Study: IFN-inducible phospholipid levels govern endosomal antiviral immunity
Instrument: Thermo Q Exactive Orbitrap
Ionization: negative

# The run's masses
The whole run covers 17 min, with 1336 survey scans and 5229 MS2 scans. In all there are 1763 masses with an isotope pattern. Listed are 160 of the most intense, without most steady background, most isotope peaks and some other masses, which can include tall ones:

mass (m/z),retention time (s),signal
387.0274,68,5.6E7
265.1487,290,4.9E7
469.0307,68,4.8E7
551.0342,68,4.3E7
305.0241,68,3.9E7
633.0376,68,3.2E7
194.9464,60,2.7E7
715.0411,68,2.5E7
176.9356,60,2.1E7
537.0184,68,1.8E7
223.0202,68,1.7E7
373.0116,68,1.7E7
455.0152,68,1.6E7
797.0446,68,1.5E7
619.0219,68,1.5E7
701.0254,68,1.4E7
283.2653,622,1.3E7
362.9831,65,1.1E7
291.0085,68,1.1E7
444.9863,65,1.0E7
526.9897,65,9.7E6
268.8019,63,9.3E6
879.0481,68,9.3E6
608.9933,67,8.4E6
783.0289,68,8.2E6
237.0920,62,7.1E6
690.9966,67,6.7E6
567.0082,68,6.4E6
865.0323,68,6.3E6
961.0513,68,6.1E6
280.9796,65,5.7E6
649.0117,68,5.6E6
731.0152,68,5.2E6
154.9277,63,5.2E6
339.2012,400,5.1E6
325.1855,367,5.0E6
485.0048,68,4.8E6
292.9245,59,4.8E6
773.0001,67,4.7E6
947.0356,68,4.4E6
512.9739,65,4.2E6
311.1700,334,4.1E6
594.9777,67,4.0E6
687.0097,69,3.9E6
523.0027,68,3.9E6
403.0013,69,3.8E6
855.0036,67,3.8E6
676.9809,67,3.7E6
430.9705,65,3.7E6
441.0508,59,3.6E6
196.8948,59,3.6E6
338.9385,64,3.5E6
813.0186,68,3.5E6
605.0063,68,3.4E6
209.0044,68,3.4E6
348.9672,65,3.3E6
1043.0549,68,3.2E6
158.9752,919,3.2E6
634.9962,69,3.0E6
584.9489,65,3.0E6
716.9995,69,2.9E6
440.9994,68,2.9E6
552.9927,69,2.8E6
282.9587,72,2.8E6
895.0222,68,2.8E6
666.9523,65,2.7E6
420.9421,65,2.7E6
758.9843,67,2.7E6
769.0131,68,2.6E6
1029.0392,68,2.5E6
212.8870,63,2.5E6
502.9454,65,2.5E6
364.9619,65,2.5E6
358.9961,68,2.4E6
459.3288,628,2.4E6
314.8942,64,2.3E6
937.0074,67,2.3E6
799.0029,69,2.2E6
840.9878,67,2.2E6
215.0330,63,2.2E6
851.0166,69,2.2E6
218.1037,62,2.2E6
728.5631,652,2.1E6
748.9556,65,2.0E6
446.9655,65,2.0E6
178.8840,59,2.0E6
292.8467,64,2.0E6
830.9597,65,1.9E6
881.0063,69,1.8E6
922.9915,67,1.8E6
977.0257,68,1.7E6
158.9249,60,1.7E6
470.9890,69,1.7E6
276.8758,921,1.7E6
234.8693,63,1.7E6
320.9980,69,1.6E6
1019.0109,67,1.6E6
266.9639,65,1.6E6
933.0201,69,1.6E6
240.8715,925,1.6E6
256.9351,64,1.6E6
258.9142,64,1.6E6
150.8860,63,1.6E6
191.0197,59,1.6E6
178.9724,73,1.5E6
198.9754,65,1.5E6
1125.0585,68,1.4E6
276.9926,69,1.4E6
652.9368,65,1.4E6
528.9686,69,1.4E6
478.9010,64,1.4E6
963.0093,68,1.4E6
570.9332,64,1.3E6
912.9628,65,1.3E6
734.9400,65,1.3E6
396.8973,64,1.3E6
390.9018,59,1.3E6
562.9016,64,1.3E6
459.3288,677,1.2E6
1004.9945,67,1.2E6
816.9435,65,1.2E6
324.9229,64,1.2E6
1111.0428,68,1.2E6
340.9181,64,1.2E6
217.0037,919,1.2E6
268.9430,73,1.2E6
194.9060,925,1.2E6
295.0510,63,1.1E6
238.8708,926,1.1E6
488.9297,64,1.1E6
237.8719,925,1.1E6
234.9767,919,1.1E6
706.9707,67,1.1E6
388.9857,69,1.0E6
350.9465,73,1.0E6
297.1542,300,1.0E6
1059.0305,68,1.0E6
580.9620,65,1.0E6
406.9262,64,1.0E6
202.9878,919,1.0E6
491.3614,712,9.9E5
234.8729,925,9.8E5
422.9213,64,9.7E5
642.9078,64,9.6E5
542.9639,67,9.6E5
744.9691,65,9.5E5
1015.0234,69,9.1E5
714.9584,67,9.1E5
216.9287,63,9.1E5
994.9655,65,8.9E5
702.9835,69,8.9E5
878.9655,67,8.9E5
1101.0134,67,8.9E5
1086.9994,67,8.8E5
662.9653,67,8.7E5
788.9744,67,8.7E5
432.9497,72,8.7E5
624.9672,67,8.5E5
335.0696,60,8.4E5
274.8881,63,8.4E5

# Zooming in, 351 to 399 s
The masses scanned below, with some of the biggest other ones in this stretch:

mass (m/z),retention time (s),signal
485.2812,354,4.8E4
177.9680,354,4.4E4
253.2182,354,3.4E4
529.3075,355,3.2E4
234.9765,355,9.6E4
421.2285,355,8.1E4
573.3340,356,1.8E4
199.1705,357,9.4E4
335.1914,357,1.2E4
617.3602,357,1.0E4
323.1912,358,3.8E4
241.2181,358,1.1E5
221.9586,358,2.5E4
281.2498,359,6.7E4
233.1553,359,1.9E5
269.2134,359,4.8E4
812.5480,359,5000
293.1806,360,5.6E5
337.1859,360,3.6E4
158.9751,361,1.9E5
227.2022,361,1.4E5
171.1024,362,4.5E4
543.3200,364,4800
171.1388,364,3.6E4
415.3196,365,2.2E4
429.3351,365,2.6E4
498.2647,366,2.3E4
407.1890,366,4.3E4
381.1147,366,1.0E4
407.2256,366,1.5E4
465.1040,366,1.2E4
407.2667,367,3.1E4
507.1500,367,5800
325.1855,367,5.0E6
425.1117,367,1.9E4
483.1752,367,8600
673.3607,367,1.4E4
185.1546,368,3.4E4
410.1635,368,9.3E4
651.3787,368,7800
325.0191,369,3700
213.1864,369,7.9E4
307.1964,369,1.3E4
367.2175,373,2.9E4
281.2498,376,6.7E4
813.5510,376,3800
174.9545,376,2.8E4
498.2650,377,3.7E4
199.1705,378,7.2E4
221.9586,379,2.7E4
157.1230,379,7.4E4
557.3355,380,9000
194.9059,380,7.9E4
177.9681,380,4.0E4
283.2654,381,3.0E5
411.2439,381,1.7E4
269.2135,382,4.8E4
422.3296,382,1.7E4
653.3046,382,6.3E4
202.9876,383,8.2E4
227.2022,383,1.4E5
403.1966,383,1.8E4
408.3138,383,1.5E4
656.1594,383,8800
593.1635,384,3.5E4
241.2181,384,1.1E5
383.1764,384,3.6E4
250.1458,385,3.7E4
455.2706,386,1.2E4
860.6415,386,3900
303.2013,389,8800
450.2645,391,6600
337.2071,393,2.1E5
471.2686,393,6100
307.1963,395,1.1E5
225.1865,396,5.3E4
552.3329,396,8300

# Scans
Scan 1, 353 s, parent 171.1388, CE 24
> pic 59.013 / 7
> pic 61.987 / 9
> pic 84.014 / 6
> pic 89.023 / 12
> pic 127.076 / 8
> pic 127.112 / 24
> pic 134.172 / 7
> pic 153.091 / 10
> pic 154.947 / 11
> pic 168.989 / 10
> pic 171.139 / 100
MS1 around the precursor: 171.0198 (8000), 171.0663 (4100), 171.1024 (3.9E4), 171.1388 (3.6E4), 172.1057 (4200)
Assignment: Ion formula C10H19O2-; adduct and structure open. This scan alone may not settle the call. The spectrum may be mixed.

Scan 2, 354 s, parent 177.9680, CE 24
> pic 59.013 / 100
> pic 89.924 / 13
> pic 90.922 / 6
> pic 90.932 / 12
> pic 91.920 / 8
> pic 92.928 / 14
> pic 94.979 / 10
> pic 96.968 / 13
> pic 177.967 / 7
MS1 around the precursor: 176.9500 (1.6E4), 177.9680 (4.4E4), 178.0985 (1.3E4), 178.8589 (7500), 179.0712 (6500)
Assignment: Likely inorganic or metal-containing ion.

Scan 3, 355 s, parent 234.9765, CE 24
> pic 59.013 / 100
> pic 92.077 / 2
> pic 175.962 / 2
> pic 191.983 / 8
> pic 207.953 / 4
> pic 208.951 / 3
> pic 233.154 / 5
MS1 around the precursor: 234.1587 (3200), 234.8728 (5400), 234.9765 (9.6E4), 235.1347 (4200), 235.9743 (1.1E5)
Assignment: Ranked ion formulas (unconfirmed): C6H4ClN2O6- 0.33; C3H9O8P2- 0.09.

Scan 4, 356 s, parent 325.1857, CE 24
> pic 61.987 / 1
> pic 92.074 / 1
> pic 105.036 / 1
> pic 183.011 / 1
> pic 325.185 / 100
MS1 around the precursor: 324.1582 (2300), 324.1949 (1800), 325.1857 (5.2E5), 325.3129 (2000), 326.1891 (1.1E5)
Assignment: Best ion formula, uncertain: C18H29O3S-. The call may need more than this one scan.
Assigned peaks: 105.036 C7H5O- | 183.011 C8H7O3S- loss of C10H22 | 325.185 C18H29O3S- precursor

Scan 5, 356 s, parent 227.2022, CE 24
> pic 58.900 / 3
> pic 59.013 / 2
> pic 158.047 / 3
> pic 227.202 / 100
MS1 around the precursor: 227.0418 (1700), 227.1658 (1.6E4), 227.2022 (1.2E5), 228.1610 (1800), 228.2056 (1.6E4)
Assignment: Ion formula C14H27O2-; adduct and structure open. This scan alone may not settle the call.

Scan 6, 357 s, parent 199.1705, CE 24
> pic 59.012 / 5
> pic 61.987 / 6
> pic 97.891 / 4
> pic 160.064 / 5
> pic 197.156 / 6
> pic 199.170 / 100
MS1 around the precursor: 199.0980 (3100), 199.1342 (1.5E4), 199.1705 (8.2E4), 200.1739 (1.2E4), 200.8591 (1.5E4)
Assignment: Ion formula C12H23O2-; adduct and structure open.

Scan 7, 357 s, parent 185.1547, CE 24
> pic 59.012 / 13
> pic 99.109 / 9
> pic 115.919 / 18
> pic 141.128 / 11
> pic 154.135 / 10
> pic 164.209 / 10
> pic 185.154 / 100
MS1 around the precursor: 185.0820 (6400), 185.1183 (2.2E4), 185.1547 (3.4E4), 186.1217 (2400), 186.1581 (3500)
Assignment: Best ion formula, uncertain: C11H21O2-.

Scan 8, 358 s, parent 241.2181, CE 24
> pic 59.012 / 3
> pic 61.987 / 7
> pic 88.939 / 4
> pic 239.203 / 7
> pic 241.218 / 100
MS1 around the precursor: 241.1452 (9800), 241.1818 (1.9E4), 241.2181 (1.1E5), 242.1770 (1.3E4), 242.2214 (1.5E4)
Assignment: Ion formula C15H29O2-; adduct and structure open.

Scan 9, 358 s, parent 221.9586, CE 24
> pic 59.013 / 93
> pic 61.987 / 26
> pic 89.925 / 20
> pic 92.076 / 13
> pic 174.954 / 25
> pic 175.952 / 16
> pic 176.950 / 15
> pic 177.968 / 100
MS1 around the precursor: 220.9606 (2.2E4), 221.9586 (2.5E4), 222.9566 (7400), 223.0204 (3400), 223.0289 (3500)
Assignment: Likely inorganic or metal-containing ion.

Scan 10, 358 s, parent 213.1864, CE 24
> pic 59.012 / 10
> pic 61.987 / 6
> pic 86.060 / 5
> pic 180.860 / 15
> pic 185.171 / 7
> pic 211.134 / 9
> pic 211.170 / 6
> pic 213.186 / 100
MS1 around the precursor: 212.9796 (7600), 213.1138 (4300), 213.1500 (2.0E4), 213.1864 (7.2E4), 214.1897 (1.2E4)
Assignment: Best ion formula, uncertain: C13H25O2-.

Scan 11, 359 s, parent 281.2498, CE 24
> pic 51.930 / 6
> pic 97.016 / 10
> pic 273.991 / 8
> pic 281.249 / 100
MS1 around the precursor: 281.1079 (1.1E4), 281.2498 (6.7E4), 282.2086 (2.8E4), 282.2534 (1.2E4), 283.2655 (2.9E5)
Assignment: Ion formula C18H33O2-; adduct and structure open. This scan alone may not settle the call.

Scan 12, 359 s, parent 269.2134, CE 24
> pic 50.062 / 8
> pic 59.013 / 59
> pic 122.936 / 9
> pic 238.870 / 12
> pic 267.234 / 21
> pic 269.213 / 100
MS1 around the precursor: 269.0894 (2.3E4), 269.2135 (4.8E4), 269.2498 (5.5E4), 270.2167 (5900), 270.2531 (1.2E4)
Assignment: Best ion formula, uncertain: C16H29O3-. This scan alone may not settle the call. The spectrum may be mixed.
Assigned peaks: 59.013 C2H3O2- | 269.213 C16H29O3- precursor

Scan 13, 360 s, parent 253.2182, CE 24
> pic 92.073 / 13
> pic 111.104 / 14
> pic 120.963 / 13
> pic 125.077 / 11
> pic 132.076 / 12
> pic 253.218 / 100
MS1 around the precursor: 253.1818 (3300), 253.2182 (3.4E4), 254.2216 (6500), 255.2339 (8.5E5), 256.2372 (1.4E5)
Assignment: Best ion formula, uncertain: C16H29O2-. This scan alone may not settle the call.

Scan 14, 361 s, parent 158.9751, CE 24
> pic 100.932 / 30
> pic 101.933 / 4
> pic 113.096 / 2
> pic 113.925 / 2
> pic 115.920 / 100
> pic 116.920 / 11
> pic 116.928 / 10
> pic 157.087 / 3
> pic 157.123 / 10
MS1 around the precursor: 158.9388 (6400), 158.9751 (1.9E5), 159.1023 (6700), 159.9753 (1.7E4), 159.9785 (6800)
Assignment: Likely inorganic or metal-containing ion.

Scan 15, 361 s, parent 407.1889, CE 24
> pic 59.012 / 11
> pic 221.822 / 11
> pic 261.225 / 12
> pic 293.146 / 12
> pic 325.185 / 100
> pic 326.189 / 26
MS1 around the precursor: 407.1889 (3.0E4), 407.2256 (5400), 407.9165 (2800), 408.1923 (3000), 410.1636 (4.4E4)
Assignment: Ranked ion formulas (unconfirmed): C22H31O5S- 0.08.

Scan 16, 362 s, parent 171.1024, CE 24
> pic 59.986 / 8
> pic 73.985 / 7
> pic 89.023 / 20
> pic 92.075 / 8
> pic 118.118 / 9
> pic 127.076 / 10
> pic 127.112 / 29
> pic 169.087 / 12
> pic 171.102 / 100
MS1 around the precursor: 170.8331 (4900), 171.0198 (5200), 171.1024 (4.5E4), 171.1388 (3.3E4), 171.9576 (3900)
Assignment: Best ion formula, uncertain: C9H15O3-. This scan alone may not settle the call. The spectrum may be mixed.

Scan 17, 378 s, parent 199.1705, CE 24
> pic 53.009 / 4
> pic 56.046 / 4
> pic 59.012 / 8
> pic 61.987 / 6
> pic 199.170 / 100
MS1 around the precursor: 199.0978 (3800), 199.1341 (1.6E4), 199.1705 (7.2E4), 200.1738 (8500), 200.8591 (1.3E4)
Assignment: Best ion formula, uncertain: C12H23O2-.

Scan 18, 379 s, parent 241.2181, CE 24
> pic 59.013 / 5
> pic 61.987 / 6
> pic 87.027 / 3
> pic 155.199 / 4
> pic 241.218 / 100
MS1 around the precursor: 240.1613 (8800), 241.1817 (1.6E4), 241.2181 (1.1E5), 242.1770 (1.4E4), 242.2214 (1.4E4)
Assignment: Best ion formula, uncertain: C15H29O2-. This scan alone may not settle the call.

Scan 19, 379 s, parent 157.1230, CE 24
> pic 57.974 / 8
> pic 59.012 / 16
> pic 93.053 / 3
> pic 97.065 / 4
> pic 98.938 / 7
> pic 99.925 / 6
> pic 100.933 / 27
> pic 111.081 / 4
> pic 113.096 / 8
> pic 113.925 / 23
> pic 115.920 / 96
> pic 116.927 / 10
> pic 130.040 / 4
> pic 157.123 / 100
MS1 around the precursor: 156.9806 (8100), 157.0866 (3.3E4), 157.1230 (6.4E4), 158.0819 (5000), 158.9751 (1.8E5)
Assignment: Best ion formula, uncertain: C9H17O2-. Much of the strong signal is not assigned to this ion.

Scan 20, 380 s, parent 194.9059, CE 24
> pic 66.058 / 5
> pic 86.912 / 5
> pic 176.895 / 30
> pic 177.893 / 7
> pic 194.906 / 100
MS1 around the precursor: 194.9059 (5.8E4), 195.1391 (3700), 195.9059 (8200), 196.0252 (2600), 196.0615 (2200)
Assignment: Likely inorganic or metal-containing ion.

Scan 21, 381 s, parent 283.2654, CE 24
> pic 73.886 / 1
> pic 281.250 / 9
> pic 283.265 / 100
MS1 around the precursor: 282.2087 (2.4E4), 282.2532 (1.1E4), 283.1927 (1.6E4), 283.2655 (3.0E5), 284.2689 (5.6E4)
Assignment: Ion formula C18H35O2-; adduct and structure open. This scan alone may not settle the call.

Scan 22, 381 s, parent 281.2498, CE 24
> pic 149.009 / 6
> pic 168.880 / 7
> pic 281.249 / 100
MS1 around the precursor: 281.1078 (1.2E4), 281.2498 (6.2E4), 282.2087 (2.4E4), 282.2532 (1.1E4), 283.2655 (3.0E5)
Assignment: Best ion formula, uncertain: C18H33O2-. This scan alone may not settle the call.

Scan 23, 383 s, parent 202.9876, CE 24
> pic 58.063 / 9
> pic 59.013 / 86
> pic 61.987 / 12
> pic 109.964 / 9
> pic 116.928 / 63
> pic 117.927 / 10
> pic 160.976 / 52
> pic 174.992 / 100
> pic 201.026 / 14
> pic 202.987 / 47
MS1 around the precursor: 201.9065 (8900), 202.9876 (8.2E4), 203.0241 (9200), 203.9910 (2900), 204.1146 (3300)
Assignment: Mass differences fit CO to 174.992.

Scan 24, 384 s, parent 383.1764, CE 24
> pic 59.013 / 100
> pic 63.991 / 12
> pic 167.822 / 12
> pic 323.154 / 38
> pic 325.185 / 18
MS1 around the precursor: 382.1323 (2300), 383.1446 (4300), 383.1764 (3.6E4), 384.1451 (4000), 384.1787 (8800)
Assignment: Mass differences fit C2H4O2 to 323.154. Ranked ion formulas (unconfirmed): C25H23N2O2- 0.23.

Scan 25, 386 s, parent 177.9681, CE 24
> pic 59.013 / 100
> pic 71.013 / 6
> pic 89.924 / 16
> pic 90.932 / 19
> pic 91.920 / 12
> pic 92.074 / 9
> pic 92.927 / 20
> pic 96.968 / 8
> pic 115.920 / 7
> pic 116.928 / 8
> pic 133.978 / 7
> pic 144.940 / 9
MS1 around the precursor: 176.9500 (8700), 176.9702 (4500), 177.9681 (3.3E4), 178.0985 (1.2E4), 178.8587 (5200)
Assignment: Likely inorganic or metal-containing ion.

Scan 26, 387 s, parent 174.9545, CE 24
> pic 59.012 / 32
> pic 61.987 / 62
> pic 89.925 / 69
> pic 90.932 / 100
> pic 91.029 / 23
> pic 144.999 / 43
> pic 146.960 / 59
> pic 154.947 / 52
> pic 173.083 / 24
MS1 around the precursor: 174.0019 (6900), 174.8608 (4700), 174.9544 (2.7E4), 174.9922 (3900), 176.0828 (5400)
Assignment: Likely inorganic or metal-containing ion.

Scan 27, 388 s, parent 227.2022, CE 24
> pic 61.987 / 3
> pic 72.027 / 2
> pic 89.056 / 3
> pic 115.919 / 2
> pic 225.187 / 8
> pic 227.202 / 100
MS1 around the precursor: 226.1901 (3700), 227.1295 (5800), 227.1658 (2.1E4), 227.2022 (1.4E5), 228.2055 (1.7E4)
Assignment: Ion formula C14H27O2-; adduct and structure open.

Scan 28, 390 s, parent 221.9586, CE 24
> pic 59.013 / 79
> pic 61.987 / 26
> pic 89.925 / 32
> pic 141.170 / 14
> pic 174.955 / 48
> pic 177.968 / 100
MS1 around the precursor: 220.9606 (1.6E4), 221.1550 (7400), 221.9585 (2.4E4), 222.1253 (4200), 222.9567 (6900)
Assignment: Likely inorganic or metal-containing ion.

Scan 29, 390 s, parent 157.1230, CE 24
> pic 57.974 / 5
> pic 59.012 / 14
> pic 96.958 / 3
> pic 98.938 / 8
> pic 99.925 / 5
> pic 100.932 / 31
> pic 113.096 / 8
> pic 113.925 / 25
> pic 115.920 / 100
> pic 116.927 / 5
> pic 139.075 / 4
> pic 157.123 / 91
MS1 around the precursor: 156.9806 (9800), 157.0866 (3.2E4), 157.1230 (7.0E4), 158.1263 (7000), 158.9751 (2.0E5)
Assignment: Best ion formula, uncertain: C9H17O2-. Much of the strong signal is not assigned to this ion.

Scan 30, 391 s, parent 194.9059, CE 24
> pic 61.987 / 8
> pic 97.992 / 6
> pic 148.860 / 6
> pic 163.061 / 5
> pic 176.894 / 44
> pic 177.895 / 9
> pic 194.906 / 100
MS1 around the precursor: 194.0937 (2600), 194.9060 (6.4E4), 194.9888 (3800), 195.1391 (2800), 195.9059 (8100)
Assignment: Likely inorganic or metal-containing ion.

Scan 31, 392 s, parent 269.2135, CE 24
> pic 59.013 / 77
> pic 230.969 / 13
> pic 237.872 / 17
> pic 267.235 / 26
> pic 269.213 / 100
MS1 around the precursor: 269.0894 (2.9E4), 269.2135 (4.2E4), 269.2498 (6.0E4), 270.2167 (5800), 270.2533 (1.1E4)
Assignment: Best ion formula, uncertain: C16H29O3-. This scan alone may not settle the call. The spectrum may be mixed.
Assigned peaks: 59.013 C2H3O2- | 269.213 C16H29O3- precursor

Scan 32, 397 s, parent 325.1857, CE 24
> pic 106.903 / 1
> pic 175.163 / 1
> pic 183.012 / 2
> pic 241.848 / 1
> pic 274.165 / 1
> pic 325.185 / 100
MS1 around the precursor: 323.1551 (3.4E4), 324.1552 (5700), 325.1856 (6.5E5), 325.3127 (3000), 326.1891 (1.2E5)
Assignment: Best ion formula, uncertain: C18H29O3S-. This scan alone may not settle the call.

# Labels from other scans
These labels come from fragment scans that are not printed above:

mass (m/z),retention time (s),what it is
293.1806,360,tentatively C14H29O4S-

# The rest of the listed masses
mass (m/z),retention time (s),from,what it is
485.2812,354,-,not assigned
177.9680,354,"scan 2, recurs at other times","probably an inorganic or metal-containing ion (perhaps background, or a peak's tail)"
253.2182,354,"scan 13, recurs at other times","tentatively C16H29O2- (perhaps background, or a peak's tail)"
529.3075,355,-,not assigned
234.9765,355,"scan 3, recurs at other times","not assigned (perhaps background, or a peak's tail)"
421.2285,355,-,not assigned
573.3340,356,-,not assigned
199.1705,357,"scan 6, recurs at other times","probably C12H23O2- (perhaps background, or a peak's tail)"
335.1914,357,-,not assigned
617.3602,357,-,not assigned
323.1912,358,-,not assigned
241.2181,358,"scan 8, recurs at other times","probably C15H29O2- (perhaps background, or a peak's tail)"
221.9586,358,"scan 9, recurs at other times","probably an inorganic or metal-containing ion (perhaps background, or a peak's tail)"
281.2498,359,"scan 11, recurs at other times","probably C18H33O2- (perhaps background, or a peak's tail)"
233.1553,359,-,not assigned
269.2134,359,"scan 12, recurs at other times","tentatively C16H29O3- (the spectrum may be mixed) (perhaps background, or a peak's tail)"
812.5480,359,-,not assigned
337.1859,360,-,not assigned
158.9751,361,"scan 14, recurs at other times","probably an inorganic or metal-containing ion (perhaps background, or a peak's tail)"
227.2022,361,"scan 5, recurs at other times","probably C14H27O2- (perhaps background, or a peak's tail)"
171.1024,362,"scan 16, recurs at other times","tentatively C9H15O3- (the spectrum may be mixed) (perhaps background, or a peak's tail)"
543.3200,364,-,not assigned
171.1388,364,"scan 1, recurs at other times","probably C10H19O2- (the spectrum may be mixed) (perhaps background, or a peak's tail)"
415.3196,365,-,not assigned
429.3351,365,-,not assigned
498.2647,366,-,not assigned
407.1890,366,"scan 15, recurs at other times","not assigned (perhaps background, or a peak's tail)"
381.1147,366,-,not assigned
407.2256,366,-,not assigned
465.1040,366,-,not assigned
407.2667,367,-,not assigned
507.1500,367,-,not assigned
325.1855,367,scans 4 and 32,"tentatively C18H29O3S-, which with 651.3787 and 673.3607 fits [M-H]- of C18H30O3S"
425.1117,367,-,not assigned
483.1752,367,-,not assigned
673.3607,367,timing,probably [2M+Na-2H]- of the molecule that gives 325.1855 (tentatively C18H30O3S)
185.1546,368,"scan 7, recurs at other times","tentatively C11H21O2- (perhaps background, or a peak's tail)"
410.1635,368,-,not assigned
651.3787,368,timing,probably [2M-H]- of the molecule that gives 325.1855 (tentatively C18H30O3S)
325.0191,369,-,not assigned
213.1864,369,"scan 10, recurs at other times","tentatively C13H25O2- (perhaps background, or a peak's tail)"
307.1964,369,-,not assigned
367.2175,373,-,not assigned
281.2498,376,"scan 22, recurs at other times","tentatively C18H33O2- (perhaps background, or a peak's tail)"
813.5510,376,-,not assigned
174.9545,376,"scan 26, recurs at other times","probably an inorganic or metal-containing ion (perhaps background, or a peak's tail)"
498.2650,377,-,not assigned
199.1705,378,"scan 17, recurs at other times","tentatively C12H23O2- (perhaps background, or a peak's tail)"
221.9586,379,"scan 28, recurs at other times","probably an inorganic or metal-containing ion (perhaps background, or a peak's tail)"
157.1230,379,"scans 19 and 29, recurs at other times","tentatively C9H17O2- (the spectrum may be mixed) (perhaps background, or a peak's tail)"
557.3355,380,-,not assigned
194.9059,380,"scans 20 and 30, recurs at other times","probably an inorganic or metal-containing ion (perhaps background, or a peak's tail)"
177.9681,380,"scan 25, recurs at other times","probably an inorganic or metal-containing ion (perhaps background, or a peak's tail)"
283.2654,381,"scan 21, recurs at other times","probably C18H35O2- (perhaps background, or a peak's tail)"
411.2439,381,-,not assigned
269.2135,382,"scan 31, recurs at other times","tentatively C16H29O3- (the spectrum may be mixed) (perhaps background, or a peak's tail)"
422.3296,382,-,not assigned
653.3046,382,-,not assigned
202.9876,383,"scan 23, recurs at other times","not assigned (perhaps background, or a peak's tail)"
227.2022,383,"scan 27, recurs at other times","probably C14H27O2- (perhaps background, or a peak's tail)"
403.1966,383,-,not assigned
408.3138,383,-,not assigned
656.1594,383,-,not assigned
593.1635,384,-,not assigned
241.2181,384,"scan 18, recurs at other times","tentatively C15H29O2- (perhaps background, or a peak's tail)"
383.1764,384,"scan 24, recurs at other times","not assigned (perhaps background, or a peak's tail)"
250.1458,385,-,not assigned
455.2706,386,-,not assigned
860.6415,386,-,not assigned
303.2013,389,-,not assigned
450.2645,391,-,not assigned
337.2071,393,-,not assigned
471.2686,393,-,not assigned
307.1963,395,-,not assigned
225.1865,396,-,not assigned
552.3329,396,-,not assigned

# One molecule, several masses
- At 367 s, 3 masses probably come from one molecule, C18H30O3S: 325.1855 [M-H]-, 651.3787 [2M-H]- and 673.3607 [2M+Na-2H]-.